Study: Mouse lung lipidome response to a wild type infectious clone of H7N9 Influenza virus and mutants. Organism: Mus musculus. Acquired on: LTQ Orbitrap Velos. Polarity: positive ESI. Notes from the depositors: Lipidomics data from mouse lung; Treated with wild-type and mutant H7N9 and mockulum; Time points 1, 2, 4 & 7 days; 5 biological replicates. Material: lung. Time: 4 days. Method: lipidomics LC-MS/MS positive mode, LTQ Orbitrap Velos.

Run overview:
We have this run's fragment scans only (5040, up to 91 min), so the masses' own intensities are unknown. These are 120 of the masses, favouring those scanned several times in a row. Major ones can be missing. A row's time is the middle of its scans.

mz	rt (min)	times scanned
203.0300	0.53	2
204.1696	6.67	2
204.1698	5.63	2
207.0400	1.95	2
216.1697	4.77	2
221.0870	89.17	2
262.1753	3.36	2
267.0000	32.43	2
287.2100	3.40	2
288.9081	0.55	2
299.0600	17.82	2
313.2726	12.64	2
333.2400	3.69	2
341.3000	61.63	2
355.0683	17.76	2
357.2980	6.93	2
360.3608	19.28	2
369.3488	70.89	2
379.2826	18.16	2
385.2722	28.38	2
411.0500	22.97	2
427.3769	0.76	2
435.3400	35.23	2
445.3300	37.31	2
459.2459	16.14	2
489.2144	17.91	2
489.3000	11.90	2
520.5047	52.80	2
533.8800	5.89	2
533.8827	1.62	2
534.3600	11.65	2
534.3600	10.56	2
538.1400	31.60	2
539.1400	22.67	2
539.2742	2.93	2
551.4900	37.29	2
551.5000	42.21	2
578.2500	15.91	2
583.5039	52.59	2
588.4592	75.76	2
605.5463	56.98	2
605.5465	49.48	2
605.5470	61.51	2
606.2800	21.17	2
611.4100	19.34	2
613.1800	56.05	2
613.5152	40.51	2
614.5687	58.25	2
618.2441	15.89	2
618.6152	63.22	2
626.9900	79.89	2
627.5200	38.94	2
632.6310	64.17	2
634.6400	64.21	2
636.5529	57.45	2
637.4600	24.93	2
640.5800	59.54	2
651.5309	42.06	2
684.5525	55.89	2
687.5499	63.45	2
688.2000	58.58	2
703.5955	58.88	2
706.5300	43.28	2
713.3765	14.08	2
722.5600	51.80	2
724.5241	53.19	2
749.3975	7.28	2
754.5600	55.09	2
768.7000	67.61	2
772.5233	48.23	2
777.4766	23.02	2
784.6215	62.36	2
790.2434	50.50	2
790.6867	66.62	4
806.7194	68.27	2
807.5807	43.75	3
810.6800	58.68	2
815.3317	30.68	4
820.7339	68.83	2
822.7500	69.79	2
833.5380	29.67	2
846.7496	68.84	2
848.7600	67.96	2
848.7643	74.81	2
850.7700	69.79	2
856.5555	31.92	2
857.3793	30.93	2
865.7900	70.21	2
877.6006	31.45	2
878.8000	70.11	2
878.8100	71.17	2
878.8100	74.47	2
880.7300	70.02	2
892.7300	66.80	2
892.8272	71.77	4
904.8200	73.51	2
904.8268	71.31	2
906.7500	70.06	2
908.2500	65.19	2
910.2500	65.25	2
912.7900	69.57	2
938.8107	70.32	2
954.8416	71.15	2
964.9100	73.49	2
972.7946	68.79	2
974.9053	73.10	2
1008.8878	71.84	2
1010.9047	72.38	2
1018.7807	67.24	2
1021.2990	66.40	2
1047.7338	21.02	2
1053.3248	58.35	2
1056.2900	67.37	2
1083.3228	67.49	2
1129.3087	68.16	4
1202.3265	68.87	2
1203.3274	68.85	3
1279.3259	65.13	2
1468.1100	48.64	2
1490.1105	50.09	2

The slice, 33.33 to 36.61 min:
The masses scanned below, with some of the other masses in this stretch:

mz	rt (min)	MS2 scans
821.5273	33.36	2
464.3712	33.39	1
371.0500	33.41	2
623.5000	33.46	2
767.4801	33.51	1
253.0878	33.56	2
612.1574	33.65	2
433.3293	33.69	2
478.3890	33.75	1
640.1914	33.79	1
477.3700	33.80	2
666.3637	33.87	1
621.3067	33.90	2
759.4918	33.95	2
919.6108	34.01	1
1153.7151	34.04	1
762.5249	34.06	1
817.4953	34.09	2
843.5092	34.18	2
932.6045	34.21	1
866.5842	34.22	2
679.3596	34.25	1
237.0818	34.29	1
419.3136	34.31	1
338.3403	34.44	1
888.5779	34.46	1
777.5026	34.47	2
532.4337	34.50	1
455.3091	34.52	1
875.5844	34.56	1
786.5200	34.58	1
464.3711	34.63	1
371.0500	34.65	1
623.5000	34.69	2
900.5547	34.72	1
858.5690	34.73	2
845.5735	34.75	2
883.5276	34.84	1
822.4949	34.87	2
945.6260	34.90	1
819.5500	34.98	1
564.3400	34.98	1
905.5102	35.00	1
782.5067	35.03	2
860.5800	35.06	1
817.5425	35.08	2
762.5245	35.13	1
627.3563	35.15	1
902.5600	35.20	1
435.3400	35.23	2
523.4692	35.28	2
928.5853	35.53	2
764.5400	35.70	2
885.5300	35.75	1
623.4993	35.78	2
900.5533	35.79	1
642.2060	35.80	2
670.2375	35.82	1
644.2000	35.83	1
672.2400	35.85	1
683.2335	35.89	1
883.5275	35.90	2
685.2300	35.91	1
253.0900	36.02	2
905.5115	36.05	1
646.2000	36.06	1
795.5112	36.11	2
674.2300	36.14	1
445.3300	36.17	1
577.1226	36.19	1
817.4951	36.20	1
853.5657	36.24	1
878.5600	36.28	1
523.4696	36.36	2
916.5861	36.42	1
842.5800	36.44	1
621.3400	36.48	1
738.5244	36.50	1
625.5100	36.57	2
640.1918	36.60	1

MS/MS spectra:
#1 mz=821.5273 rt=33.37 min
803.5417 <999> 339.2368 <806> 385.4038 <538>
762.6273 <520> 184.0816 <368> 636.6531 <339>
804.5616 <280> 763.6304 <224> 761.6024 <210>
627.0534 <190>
Best ion formula, uncertain: C46H78O10P+. A better scan would help confirm this. Some main peaks are unassigned, so the spectrum may be mixed.

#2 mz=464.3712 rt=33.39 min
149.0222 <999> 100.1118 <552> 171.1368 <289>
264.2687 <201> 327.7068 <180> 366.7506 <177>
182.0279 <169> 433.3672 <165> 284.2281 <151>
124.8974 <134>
Ion formula C28H50NO4+; adduct and structure open. Likely class: Benzene and substituted derivatives.
Annotated peaks: m/z 264.2687 C18H34N+; m/z 171.1368 C10H19O2+; m/z 149.0222 C8H5O3+

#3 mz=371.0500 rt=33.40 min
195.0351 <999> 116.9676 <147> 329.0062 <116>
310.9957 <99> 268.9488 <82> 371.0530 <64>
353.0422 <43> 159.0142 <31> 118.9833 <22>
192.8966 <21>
Formula candidates: C15H16FN2O4S2+, score 0.36. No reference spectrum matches.

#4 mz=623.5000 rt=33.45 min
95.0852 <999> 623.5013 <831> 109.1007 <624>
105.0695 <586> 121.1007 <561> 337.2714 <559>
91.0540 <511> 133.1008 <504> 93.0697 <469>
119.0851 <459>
By mass alone: 133.1008 C10H13+, 121.1007 C9H13+, 119.0851 C9H11+, 109.1007 C8H13+, 105.0695 C8H9+, 95.0852 C7H11+, 93.0697 C7H9+, 91.0540 C7H7+. Commonly read as 91.0540 (benzyl or tropylium), though other structures fit. Formula: undetermined. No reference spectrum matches.

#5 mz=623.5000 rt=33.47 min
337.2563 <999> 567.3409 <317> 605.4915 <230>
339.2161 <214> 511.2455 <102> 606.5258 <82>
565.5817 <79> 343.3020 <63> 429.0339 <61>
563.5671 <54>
Ion formula C41H67O4+; adduct and structure open. A better scan would help confirm this. Some main peaks are unassigned, so the spectrum may be mixed.

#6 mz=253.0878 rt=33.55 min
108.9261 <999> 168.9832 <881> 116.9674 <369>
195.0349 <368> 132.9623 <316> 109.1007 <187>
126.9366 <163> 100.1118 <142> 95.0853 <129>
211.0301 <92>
By mass alone: 109.1007 C8H13+, 95.0853 C7H11+. Formula: undetermined. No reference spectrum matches.

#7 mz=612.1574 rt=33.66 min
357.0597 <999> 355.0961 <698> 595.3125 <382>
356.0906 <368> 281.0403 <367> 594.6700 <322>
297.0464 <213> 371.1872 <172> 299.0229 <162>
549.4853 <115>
Likely siloxane background ion. A better scan would help confirm this.

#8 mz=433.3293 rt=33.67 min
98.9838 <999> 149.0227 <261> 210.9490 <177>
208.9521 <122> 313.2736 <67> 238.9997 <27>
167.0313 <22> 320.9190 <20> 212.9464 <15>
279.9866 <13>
Best ion formula, uncertain: C27H45O4+. A better scan would help confirm this. Some main peaks are unassigned, so the spectrum may be mixed.

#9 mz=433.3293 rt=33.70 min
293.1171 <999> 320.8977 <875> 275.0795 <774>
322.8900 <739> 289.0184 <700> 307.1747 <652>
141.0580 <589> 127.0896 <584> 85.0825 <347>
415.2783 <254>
Best ion formula, uncertain: C27H45O4+. A better scan would help confirm this. Some main peaks are unassigned, so the spectrum may be mixed.

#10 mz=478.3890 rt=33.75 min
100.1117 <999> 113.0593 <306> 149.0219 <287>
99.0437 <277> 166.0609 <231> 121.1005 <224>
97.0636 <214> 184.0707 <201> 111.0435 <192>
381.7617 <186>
By mass alone: 121.1005 C9H13+, 113.0593 C6H9O2+, 111.0435 C6H7O2+, 100.1117 C6H14N+, 99.0437 C5H7O2+. Formula: undetermined. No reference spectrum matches.

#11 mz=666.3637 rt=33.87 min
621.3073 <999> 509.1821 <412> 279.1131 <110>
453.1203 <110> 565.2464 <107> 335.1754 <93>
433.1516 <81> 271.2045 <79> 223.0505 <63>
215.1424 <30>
Precursor loses C2H7N to 621.3073. Formula candidates: C29H57NNaO14+, score 0.18. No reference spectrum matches.

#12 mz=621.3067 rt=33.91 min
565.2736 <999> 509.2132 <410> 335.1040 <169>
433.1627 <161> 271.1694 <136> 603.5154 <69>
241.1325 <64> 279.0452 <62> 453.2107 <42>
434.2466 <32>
Ion formula C33H51O7P2+; adduct and structure open. A better scan would help confirm this. Some main peaks are unassigned, so the spectrum may be mixed.

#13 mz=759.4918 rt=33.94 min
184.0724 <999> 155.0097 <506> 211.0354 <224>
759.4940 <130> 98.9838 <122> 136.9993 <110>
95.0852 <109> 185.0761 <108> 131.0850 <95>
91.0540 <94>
By mass alone: 131.0850 C10H11+, 95.0852 C7H11+, 91.0540 C7H7+. Formula: undetermined. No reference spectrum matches.

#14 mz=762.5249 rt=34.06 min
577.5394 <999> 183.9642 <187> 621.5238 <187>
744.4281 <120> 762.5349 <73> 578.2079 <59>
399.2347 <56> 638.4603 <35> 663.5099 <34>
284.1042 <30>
C40H77NO10P+; most likely C40H76NO10P as [M+H]+. No structure assigned. Likely class: Glycerophospholipids. A better scan would help confirm this.
Annotated peaks: m/z 621.5238 C38H72NO3P+•; m/z 399.2347 C21H35O7+; m/z 183.9642 C2H3NO7P+

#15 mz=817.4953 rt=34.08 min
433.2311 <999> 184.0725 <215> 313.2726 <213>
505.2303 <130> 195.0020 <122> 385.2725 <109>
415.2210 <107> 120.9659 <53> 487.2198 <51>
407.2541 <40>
Best ion formula, uncertain: C44H75NaO10P+.
Annotated peaks: m/z 505.2303 C25H39NaO7P+; m/z 487.2198 C25H37NaO6P+; m/z 433.2311 C19H39NaO7P+; m/z 385.2725 C25H37O3+; m/z 313.2726 C19H37O3+; m/z 195.0020 C3H9NaO6P+

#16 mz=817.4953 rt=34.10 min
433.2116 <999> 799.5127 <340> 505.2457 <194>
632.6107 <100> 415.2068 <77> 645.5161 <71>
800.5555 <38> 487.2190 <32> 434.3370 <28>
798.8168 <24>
Best ion formula, uncertain: C44H75NaO10P+.

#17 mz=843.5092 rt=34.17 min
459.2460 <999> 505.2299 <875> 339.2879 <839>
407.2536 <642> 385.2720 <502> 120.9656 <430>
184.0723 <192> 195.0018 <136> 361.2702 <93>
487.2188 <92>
C46H77NaO10P+; most likely C46H77O10P as [M+Na]+. No structure assigned. Likely class: Glycerophospholipids.
Annotated peaks: m/z 505.2299 C25H39NaO7P+; m/z 487.2188 C25H37NaO6P+; m/z 459.2460 C21H41NaO7P+; m/z 385.2720 C25H37O3+; m/z 361.2702 C21H38NaO3+; m/z 339.2879 C21H39O3+; m/z 195.0018 C3H9NaO6P+

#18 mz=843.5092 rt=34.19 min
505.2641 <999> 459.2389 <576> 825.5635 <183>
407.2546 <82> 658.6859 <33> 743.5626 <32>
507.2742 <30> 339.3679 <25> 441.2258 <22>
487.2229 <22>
Best ion formula, uncertain: C46H77NaO10P+. A better scan would help confirm this.

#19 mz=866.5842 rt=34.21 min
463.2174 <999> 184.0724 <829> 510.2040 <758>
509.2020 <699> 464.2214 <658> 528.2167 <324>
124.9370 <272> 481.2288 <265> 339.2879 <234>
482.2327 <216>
A weak lead: PS 42:5, C48H84NO10P, [M+H]+.

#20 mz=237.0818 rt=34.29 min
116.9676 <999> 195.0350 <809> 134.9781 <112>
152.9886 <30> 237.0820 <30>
Likely inorganic or metal-containing ion.

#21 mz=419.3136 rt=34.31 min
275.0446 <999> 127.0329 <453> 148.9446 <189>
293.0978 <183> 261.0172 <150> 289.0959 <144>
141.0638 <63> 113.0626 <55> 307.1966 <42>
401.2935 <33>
Ion formula C26H43O4+; adduct and structure open. A better scan would help confirm this. Some main peaks are unassigned, so the spectrum may be mixed.

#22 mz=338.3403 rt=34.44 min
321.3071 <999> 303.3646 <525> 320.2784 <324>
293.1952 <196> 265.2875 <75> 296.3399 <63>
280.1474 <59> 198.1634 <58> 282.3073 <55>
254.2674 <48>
Best ion formula, uncertain: C22H44NO+. A better scan would help confirm this. Some main peaks are unassigned, so the spectrum may be mixed.

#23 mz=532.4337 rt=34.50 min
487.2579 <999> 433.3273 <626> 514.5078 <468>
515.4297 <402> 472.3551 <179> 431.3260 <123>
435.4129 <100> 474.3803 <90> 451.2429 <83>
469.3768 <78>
Best ion formula, uncertain: C33H58NO4+. A better scan would help confirm this. Some main peaks are unassigned, so the spectrum may be mixed.

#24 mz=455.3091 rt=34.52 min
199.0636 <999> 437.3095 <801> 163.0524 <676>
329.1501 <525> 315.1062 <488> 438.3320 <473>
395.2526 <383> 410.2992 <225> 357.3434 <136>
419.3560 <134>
Best ion formula, uncertain: C27H44NaO4+. A better scan would help confirm this.

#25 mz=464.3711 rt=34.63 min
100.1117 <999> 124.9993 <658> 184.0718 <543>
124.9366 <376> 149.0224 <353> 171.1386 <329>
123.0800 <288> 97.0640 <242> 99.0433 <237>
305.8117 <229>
By mass alone: 123.0800 C8H11O+, 100.1117 C6H14N+. Formula: undetermined. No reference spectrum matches.

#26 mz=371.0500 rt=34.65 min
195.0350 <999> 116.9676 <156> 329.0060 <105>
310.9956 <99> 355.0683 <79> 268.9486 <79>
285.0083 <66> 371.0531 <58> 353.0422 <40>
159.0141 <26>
Formula candidates: C15H16FN2O4S2+, score 0.33. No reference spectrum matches.

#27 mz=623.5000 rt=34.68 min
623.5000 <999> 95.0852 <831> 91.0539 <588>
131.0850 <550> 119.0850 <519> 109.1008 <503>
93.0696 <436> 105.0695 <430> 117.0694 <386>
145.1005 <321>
C41H67O4+; most likely C41H68O5 as [M+H-H2O]+. No structure assigned. Likely class: Glycerolipids.
Annotated peaks: m/z 623.5000 C41H67O4+ precursor; m/z 145.1005 C11H13+; m/z 131.0850 C10H11+; m/z 119.0850 C9H11+; m/z 117.0694 C9H9+; m/z 109.1008 C8H13+; m/z 105.0695 C8H9+; m/z 95.0852 C7H11+; m/z 93.0696 C7H9+; m/z 91.0539 C7H7+

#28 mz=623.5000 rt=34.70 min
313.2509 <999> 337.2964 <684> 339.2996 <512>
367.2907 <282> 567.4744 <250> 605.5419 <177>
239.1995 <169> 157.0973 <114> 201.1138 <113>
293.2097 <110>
Ion formula C41H67O4+; adduct and structure open. A better scan would help confirm this.

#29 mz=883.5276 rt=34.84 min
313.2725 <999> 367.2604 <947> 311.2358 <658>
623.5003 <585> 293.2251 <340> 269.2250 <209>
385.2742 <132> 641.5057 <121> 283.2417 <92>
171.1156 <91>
Lipid PI 38:6 (C47H79O13P, [M+H]+); chains and positions are not fixed.
Annotated peaks: m/z 641.5057 C41H70O3P+; m/z 385.2742 C25H37O3+; m/z 313.2725 C19H37O3+; m/z 311.2358 C22H31O+; m/z 293.2251 C22H29+; m/z 283.2417 C21H31+; m/z 269.2250 C20H29+; m/z 171.1156 C13H15+

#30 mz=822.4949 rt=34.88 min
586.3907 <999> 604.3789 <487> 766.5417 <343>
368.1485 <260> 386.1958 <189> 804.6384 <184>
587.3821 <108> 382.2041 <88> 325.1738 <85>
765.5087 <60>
C48H69N3NaO7+; most likely C48H69N3O7 as [M+Na]+. No structure assigned. A better scan would help confirm this.
Possible structures for C48H69N3O7 [M+Na]+ (probability): 0.05 CC(C)(C)c1cc(Cn2c(=O)n(Cc3cc(C(C)(C)C)c(O)c(C(C)(C)C)c3)c(=O)n(Cc3cc(C(C)(C)C)c(O)c(C(C)(C)CO)c3)c2=O)cc(C(C)(C)C)c1O (in silico); 0.03 CC(C)(C)c1cc(Cn2c(=O)n(Cc3cc(C(C)(C)C)c(O)c(C(C)(C)C)c3)c(=O)n(C(O)c3cc(C(C)(C)C)c(O)c(C(C)(C)C)c3)c2=O)cc(C(C)(C)C)c1O (in silico); 0.03 CC(C)(C)c1cc(Cn2c(=O)n(Cc3cc(C(C)(C)C)c(O)c(C(C)(C)C)c3)c(=O)n(Cc3cc(C(C)(C)C)c(O)c(C(C)(C)C)c3O)c2=O)cc(C(C)(C)C)c1O (in silico); 0.89 something else
Annotated peaks: m/z 604.3789 C41H50NO3+; m/z 586.3907 C32H55N2NaO6+•; m/z 386.1958 C22H28NO5+; m/z 368.1485 C21H22NO5+

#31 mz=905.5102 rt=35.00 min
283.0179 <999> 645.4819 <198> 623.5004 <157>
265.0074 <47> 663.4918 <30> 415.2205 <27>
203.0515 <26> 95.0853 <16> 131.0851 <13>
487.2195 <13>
Lipid PI 38:6 (C47H79O13P, [M+Na]+); chains and positions are not fixed.
Annotated peaks: m/z 283.0179 C6H13NaO9P+; m/z 265.0074 C6H11NaO8P+

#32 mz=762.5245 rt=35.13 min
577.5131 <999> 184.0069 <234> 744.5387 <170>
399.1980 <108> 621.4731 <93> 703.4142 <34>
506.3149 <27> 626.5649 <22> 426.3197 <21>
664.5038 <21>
Level 3: PS 34:1 | C40H76NO10P | [M+H]+.
Annotated peaks: m/z 621.4731 C37H65O7+

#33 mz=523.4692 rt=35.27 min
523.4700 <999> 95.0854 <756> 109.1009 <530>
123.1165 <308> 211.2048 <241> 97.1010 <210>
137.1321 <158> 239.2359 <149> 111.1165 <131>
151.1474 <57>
Best ion formula, uncertain: C33H63O4+.
Annotated peaks: m/z 523.4700 C33H63O4+ precursor; m/z 239.2359 C16H31O+; m/z 211.2048 C14H27O+; m/z 151.1474 C11H19+; m/z 137.1321 C10H17+; m/z 123.1165 C9H15+; m/z 111.1165 C8H15+; m/z 109.1009 C8H13+; m/z 97.1010 C7H13+; m/z 95.0854 C7H11+

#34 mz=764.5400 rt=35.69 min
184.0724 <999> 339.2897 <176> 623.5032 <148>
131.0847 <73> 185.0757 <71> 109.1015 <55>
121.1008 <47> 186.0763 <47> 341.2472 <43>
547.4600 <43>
Best ion formula, uncertain: C40H79NO10P+. A better scan would help confirm this.
Annotated peaks: m/z 623.5032 C37H70NO4P+•; m/z 341.2472 C23H33O2+; m/z 339.2897 C21H39O3+; m/z 184.0724 C5H15NO4P+; m/z 131.0847 C10H11+; m/z 121.1008 C9H13+; m/z 109.1015 C8H13+

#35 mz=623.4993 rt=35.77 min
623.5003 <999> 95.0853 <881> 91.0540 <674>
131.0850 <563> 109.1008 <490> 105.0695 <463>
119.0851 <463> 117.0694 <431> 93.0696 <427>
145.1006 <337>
C41H67O4+; most likely C41H68O5 as [M+H-H2O]+. No structure assigned. Likely class: Glycerolipids.
Annotated peaks: m/z 623.5003 C41H67O4+ precursor; m/z 145.1006 C11H13+; m/z 131.0850 C10H11+; m/z 119.0851 C9H11+; m/z 117.0694 C9H9+; m/z 109.1008 C8H13+; m/z 105.0695 C8H9+; m/z 95.0853 C7H11+; m/z 93.0696 C7H9+; m/z 91.0540 C7H7+

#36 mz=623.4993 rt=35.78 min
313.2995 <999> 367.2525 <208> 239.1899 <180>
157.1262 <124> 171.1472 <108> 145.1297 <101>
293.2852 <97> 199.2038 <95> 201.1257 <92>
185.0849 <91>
Ion formula C41H67O4+; adduct and structure open. A better scan would help confirm this. Some main peaks are unassigned, so the spectrum may be mixed.

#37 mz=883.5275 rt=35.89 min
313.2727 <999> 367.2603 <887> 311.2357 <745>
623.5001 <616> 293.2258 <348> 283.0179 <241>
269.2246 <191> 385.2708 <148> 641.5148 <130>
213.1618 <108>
Probably PI 38:6, C47H79O13P, as [M+H]+.
Annotated peaks: m/z 313.2727 C19H37O3+; m/z 311.2357 C22H31O+; m/z 293.2258 C22H29+; m/z 269.2246 C20H29+

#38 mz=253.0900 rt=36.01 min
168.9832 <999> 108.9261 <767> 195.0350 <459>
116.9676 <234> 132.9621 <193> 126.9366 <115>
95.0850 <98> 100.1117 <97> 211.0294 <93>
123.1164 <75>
By mass alone: 123.1164 C9H15+, 95.0850 C7H11+. Formula: undetermined. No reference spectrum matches.

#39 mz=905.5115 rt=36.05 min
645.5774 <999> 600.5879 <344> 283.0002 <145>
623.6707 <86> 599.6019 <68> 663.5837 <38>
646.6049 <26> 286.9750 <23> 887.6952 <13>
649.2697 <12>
Lipid PI 38:6 (C47H79O13P, [M+Na]+); chains and positions are not fixed. A better scan would help confirm this.
Annotated peaks: m/z 645.5774 C42H77O4+

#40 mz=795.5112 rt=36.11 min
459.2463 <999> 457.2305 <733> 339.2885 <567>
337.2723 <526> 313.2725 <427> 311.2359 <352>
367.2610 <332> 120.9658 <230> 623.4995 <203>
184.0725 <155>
Ion formula C44H76O10P+; adduct and structure open. Likely class: Glycerophospholipids.
Annotated peaks: m/z 339.2885 C21H39O3+; m/z 337.2723 C21H37O3+; m/z 313.2725 C19H37O3+; m/z 311.2359 C22H31O+

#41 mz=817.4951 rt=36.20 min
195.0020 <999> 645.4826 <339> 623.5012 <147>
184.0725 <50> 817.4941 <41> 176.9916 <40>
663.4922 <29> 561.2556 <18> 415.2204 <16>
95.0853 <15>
Best ion formula, uncertain: C44H75NaO10P+.
Annotated peaks: m/z 817.4941 C44H75NaO10P+ precursor; m/z 195.0020 C3H9NaO6P+

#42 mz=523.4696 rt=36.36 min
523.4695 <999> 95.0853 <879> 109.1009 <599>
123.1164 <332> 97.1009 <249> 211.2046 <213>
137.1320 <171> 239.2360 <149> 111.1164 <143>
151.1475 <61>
Best ion formula, uncertain: C33H63O4+.
Annotated peaks: m/z 523.4695 C33H63O4+ precursor; m/z 239.2360 C16H31O+; m/z 211.2046 C14H27O+; m/z 151.1475 C11H19+; m/z 137.1320 C10H17+; m/z 123.1164 C9H15+; m/z 111.1164 C8H15+; m/z 109.1009 C8H13+; m/z 97.1009 C7H13+; m/z 95.0853 C7H11+

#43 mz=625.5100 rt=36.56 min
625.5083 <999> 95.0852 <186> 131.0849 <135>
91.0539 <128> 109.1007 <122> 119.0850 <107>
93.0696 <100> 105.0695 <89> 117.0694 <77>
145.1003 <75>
By mass alone: 145.1003 C11H13+, 131.0849 C10H11+, 119.0850 C9H11+, 117.0694 C9H9+, 109.1007 C8H13+, 105.0695 C8H9+, 95.0852 C7H11+, 93.0696 C7H9+, 91.0539 C7H7+. Commonly read as 91.0539 (benzyl or tropylium), though other structures fit. Formula candidates: C36H69N2O6+, score 0.14. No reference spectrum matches.

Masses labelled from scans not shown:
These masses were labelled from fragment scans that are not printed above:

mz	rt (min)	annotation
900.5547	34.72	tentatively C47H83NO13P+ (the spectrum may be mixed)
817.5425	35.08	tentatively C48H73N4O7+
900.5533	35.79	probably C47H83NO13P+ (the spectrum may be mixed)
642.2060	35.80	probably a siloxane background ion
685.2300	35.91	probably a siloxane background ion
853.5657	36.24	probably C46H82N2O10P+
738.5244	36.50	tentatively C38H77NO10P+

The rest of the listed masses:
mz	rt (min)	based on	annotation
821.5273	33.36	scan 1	tentatively C46H78O10P+ (the spectrum may be mixed)
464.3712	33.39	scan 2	C28H50NO4+
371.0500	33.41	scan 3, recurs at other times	not assigned (perhaps background, or a peak's tail)
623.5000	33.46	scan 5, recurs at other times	probably C41H67O4+ (the spectrum may be mixed) (perhaps background, or a peak's tail)
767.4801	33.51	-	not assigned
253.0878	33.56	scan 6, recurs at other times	not assigned (perhaps background, or a peak's tail)
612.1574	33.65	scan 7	probably a siloxane background ion
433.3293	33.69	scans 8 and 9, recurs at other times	tentatively C27H45O4+ (the spectrum may be mixed) (perhaps background, or a peak's tail)
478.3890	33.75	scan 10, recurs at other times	not assigned (perhaps background, or a peak's tail)
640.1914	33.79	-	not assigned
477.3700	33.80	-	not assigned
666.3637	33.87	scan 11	not assigned
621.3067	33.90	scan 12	probably C33H51O7P2+ (the spectrum may be mixed)
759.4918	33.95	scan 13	not assigned
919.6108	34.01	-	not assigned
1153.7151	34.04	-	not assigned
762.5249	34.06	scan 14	probably C40H76NO10P [M+H]+
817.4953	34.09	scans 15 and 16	tentatively C44H75NaO10P+
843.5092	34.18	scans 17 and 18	probably C46H77O10P [M+Na]+
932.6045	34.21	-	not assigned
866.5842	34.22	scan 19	tentatively PS 42:5, C48H84NO10P [M+H]+
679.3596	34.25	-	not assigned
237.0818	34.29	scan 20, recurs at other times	probably an inorganic or metal-containing ion (perhaps background, or a peak's tail)
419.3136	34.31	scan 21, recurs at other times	probably C26H43O4+ (the spectrum may be mixed) (perhaps background, or a peak's tail)
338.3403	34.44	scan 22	tentatively C22H44NO+ (the spectrum may be mixed)
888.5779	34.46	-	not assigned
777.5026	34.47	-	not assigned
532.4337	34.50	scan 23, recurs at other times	tentatively C33H58NO4+ (the spectrum may be mixed) (perhaps background, or a peak's tail)
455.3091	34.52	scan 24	tentatively C27H44NaO4+
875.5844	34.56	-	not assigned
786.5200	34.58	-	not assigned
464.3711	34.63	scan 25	not assigned
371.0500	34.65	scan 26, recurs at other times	not assigned (perhaps background, or a peak's tail)
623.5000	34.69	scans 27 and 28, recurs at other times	probably C41H68O5 [M+H-H2O]+ (perhaps background, or a peak's tail)
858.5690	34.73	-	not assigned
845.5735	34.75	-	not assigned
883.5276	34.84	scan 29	PI 38:6, C47H79O13P [M+H]+
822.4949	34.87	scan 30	probably C48H69N3O7 [M+Na]+
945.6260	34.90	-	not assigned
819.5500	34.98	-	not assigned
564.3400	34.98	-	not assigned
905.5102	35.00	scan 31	PI 38:6, C47H79O13P [M+Na]+
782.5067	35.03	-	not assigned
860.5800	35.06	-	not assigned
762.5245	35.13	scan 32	PS 34:1, C40H76NO10P [M+H]+
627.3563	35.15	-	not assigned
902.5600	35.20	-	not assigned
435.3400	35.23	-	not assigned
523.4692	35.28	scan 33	tentatively C33H63O4+
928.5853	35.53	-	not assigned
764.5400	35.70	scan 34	tentatively C40H79NO10P+
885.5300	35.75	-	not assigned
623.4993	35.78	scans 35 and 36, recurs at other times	probably C41H68O5 [M+H-H2O]+ (perhaps background, or a peak's tail)
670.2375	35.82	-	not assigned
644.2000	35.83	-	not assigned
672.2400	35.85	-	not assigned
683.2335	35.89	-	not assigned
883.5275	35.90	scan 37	likely PI 38:6, C47H79O13P [M+H]+
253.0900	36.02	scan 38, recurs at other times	not assigned (perhaps background, or a peak's tail)
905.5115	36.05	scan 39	likely PI 38:6, C47H79O13P [M+Na]+
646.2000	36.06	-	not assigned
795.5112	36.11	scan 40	C44H76O10P+
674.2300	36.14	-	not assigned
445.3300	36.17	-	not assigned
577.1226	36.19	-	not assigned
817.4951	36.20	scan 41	tentatively C44H75NaO10P+
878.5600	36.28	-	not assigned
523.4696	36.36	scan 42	tentatively C33H63O4+
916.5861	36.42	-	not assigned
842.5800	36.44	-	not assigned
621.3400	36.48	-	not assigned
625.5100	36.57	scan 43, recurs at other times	not assigned (perhaps background, or a peak's tail)
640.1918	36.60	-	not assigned